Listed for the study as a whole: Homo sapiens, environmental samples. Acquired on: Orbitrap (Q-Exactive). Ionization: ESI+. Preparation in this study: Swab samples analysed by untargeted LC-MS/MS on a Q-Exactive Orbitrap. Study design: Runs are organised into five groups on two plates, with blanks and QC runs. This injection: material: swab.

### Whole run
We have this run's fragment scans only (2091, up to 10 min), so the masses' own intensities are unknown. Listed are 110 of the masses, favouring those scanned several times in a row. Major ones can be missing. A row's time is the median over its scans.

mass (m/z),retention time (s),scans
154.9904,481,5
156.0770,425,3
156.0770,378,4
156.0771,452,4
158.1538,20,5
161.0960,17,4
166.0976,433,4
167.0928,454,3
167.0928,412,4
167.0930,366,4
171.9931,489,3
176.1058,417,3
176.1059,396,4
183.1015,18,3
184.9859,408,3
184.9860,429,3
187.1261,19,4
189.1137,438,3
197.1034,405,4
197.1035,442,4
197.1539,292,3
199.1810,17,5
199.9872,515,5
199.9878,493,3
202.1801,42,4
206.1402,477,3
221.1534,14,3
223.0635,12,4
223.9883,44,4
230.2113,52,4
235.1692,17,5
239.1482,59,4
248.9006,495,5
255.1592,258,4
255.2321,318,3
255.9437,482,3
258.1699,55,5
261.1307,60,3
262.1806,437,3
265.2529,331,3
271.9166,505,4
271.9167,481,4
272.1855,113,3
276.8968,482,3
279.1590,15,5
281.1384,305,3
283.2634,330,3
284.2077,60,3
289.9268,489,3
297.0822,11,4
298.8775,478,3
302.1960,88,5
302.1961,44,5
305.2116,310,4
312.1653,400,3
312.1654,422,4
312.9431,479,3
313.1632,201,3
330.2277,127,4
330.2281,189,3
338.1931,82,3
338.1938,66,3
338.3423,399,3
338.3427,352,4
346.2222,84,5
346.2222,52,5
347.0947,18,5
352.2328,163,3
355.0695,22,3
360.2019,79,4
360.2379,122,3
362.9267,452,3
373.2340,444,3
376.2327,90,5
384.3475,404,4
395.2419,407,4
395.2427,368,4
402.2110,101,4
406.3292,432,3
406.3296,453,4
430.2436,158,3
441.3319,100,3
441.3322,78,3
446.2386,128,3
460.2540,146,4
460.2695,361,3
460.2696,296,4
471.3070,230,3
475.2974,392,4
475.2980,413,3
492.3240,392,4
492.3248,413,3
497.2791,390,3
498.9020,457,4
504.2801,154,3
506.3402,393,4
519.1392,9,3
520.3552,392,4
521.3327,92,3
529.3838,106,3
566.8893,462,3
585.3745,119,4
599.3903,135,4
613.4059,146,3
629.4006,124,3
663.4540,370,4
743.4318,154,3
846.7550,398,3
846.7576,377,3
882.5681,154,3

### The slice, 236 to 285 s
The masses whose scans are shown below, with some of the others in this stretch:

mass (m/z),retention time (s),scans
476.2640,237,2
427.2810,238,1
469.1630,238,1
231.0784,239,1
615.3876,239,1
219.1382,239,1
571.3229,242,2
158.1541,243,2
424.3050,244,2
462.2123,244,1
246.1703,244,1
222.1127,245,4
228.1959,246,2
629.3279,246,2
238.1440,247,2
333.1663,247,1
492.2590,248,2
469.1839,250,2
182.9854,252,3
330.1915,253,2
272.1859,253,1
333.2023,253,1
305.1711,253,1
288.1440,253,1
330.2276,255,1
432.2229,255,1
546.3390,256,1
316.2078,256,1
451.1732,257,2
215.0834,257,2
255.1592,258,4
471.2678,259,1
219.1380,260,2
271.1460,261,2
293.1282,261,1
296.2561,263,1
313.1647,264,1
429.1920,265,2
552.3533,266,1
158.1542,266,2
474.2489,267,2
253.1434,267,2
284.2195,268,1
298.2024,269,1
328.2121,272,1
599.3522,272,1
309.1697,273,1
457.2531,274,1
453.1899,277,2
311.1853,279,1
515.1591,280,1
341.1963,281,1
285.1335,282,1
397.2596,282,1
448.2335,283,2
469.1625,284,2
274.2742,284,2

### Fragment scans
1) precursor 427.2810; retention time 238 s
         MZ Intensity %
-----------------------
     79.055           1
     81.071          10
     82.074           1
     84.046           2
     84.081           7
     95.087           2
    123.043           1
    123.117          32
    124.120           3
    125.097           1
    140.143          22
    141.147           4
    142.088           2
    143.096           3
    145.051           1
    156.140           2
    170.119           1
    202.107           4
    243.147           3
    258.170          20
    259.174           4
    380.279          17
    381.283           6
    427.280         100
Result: Best ion formula, uncertain: C22H39N2O6+.
Annotated peaks: 427.280: precursor; 258.170: C13H24NO4+; 202.107: C9H16NO4+; 142.088: C7H12NO2+; 140.143: C9H18N+; 84.081: C5H10N+; 81.071: C6H9+

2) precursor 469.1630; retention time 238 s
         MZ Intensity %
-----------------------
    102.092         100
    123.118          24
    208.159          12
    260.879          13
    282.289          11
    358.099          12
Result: Best ion formula, uncertain: C24H30KO7+. This ion alone may not settle the call.

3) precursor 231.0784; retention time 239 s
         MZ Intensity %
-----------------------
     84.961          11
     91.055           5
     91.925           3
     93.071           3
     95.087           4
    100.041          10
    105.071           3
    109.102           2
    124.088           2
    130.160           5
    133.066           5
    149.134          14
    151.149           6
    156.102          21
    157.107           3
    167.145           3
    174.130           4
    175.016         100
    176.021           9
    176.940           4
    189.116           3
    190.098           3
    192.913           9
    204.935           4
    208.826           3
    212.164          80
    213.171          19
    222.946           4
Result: Neutral losses: C4H8 to 175.016.

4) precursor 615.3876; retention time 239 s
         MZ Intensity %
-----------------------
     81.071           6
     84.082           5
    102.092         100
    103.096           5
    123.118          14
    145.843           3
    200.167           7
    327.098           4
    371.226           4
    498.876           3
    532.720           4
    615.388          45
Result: By mass alone: 102.092 C5H12NO+, 81.071 C6H9+.

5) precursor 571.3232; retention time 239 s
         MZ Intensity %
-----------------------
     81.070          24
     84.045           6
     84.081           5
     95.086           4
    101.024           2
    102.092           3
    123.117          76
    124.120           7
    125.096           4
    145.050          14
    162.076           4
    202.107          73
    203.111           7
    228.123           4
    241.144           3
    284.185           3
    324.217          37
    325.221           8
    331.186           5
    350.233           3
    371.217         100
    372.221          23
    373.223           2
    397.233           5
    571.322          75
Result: By mass alone: 84.081 C5H10N+, 84.045 C4H6NO+, 81.070 C6H9+.

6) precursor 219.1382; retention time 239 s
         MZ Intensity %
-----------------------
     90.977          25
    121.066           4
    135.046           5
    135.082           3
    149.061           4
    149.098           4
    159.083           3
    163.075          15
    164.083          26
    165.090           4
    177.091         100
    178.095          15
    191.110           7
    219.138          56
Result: Ion C14H19O2+, likely [M+H]+ of C14H18O2; structure open.
Candidates for C14H18O2 [M+H]+, with the chance of each: 2,2,7,7-tetramethyl-3,6-dihydrofuro[3,2-g][1]benzofuran, CC1(C)Cc2ccc3c(c2O1)OC(C)(C)C3 (0.22); 2,2-dimethyl-7-(2-methylprop-2-enoxy)-3H-1-benzofuran, C=C(C)COc1cccc2c1OC(C)(C)C2 (0.16); 3,8-dimethyl-2,3,4,7,8,9-hexahydropyrano[2,3-g]chromene, CC1COc2cc3c(cc2C1)OCC(C)C3 (0.06); other (0.56)
Annotated peaks: 219.138: precursor; 177.091: C11H13O2+; 164.083: C10H12O2+•; 163.075: C10H11O2+

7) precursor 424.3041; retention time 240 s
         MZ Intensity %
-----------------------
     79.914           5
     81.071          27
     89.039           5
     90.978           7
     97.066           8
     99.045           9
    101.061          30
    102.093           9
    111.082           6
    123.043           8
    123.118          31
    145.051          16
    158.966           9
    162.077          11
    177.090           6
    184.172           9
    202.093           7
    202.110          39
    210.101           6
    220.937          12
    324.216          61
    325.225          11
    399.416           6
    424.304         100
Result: By mass alone: 97.066 C6H9O+, 89.039 C7H5+.

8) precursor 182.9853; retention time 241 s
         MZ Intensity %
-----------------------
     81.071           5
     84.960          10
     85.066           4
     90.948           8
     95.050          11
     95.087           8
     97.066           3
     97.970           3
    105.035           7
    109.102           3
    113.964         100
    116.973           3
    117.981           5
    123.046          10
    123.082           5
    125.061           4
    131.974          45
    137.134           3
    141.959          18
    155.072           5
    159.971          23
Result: Reads as inorganic or metal-containing ion.

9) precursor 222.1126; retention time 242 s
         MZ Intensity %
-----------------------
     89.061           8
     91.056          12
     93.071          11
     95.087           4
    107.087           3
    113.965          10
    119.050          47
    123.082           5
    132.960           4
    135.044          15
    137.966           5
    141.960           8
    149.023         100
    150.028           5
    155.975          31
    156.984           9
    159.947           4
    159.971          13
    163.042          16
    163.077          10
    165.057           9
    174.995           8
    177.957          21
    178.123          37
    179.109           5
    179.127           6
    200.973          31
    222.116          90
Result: Formula candidates: C12H16NO3+, score 0.30. Neutral losses: CO2 to 178.123.

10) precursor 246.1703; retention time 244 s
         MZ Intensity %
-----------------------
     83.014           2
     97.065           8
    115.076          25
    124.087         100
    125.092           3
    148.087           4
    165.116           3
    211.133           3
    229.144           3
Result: Best ion formula, uncertain: C12H24NO4+. This ion alone may not settle the call.

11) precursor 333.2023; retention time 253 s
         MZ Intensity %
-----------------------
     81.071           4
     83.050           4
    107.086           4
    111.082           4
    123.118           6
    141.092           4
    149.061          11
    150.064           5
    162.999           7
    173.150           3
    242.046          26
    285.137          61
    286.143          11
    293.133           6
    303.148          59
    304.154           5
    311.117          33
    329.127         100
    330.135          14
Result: Best ion formula, uncertain: C18H30NaO4+. This ion alone may not settle the call. Much of the strong signal is not assigned to this ion.

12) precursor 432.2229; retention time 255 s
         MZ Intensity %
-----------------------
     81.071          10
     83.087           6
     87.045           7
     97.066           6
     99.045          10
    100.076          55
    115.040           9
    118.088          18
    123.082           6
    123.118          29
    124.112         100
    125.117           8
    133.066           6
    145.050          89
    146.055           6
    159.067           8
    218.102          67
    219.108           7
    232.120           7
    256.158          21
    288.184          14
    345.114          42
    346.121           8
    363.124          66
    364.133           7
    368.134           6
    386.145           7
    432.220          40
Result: By mass alone: 159.067 C8H7N4+, 124.112 C8H14N+, 115.040 C5H7O3+, 100.076 C5H10NO+, 97.066 C6H9O+, 87.045 C4H7O2+, 83.087 C6H11+, 81.071 C6H9+.

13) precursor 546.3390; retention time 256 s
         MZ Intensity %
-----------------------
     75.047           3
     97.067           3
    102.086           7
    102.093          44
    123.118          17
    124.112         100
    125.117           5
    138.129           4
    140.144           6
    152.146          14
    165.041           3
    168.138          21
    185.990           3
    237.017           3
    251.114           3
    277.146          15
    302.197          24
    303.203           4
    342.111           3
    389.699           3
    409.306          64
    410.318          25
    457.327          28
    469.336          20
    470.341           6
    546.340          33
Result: By mass alone: 140.144 C9H18N+, 124.112 C8H14N+.

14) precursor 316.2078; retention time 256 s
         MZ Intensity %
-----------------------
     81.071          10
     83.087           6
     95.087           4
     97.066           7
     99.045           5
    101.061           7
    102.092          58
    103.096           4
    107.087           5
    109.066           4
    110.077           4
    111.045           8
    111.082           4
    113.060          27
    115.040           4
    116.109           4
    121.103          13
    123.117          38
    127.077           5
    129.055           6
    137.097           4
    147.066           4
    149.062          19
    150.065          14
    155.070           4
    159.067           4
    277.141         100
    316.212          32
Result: By mass alone: 113.060 C6H9O2+, 102.092 C5H12NO+, 101.061 C5H9O2+, 97.066 C6H9O+, 83.087 C6H11+, 81.071 C6H9+.

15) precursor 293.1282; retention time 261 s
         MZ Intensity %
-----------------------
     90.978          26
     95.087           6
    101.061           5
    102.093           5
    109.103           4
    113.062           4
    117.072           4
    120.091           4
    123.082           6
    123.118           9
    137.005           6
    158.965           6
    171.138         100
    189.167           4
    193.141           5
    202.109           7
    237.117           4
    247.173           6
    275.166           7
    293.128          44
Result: Best ion formula, uncertain: C14H23NaO3P+. This ion alone may not settle the call.

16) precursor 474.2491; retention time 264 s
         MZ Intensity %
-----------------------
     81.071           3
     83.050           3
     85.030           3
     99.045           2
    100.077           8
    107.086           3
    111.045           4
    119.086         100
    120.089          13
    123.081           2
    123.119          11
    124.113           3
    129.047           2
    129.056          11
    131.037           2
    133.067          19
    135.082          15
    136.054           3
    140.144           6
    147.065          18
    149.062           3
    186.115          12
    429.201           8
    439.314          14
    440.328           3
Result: By mass alone: 140.144 C9H18N+, 119.086 C9H11+.

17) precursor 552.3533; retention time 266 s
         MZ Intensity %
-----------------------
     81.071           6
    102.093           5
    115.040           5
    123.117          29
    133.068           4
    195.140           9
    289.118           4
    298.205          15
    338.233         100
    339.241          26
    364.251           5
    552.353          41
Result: By mass alone: 81.071 C6H9+.

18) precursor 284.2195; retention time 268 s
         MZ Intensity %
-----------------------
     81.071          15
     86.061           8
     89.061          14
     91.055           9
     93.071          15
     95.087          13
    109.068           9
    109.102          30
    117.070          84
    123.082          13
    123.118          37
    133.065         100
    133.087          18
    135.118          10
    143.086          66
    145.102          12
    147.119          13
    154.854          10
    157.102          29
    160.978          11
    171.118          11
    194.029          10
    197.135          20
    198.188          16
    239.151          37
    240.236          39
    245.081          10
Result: No annotation.

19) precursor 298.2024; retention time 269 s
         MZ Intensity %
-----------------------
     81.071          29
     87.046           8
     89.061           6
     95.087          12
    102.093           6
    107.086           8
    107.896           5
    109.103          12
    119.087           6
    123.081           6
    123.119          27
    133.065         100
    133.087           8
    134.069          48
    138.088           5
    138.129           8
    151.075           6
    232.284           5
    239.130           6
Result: Best ion formula, uncertain: C16H28NO4+. A better scan would help confirm this.

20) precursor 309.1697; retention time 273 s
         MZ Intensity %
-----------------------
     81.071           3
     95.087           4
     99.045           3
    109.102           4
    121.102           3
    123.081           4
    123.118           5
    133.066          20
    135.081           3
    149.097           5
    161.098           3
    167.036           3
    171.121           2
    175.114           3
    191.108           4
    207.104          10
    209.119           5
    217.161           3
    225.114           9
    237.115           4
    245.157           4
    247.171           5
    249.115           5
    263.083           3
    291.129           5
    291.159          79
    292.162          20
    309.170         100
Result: Best ion formula, uncertain: C17H25O5+. May be an in-source fragment.
Annotated peaks: 309.170: precursor; 291.159: C17H23O4+; 191.108: C12H15O2+; 149.097: C10H13O+; 123.081: C8H11O+; 121.102: C9H13+; 109.102: C8H13+; 95.087: C7H11+

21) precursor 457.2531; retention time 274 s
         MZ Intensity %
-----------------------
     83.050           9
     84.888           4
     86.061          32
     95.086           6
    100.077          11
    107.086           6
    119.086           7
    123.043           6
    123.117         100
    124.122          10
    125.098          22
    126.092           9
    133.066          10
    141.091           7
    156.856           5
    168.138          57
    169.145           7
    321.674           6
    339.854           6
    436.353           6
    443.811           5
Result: By mass alone: 126.092 C7H12NO+, 119.086 C9H11+, 107.086 C8H11+, 95.086 C7H11+, 86.061 C4H8NO+.

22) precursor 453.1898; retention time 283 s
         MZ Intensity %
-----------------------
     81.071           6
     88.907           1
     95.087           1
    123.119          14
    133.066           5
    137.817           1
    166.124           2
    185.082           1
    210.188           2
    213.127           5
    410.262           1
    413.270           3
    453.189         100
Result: By mass alone: 166.124 C10H16NO+, 95.087 C7H11+.

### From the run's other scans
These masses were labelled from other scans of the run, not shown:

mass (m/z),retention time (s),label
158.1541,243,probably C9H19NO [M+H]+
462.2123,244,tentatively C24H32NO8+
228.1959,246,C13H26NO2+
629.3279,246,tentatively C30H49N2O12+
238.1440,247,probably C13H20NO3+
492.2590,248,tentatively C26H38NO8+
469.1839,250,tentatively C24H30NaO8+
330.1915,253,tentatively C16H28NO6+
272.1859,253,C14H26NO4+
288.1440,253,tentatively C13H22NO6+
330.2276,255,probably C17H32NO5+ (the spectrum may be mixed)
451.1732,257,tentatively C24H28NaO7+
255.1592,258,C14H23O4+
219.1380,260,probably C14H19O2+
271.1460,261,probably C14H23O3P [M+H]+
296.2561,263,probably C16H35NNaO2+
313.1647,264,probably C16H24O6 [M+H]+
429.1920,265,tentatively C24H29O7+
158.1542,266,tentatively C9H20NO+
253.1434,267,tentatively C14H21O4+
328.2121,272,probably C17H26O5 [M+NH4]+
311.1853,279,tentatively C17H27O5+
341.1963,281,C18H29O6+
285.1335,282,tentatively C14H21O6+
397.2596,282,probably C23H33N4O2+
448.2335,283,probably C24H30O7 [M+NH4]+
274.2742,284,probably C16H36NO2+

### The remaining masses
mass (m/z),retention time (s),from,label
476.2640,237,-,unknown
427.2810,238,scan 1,tentatively C22H39N2O6+
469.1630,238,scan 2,tentatively C24H30KO7+
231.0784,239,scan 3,unknown
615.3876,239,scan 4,unknown
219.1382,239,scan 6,probably C14H18O2 [M+H]+
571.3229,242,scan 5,unknown
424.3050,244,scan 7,unknown
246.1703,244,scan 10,tentatively C12H24NO4+
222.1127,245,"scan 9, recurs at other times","unknown (perhaps background, or a peak's tail)"
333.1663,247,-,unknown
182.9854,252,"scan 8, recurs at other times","probably an inorganic or metal-containing ion (perhaps background, or a peak's tail)"
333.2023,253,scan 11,tentatively C18H30NaO4+ (the spectrum may be mixed)
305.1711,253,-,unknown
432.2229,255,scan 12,unknown
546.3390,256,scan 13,unknown
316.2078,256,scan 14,unknown
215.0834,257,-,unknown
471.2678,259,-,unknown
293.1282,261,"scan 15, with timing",probably [M+Na]+ of the molecule that gives 271.1460 (C14H23O3P)
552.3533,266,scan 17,unknown
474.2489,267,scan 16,unknown
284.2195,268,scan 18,unknown
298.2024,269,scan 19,tentatively C16H28NO4+
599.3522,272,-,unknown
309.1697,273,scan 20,tentatively C17H25O5+
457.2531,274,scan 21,unknown
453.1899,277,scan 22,unknown
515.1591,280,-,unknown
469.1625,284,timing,probably [M+K]+ of the molecule that gives 448.2335 (C24H30O7)

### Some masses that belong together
- At 261 s, 2 masses probably come from one molecule, C14H23O3P: 271.1460 [M+H]+ and 293.1282 [M+Na]+.
- At 283 s, 2 masses probably come from one molecule, C24H30O7: 448.2335 [M+NH4]+ and 469.1625 [M+K]+.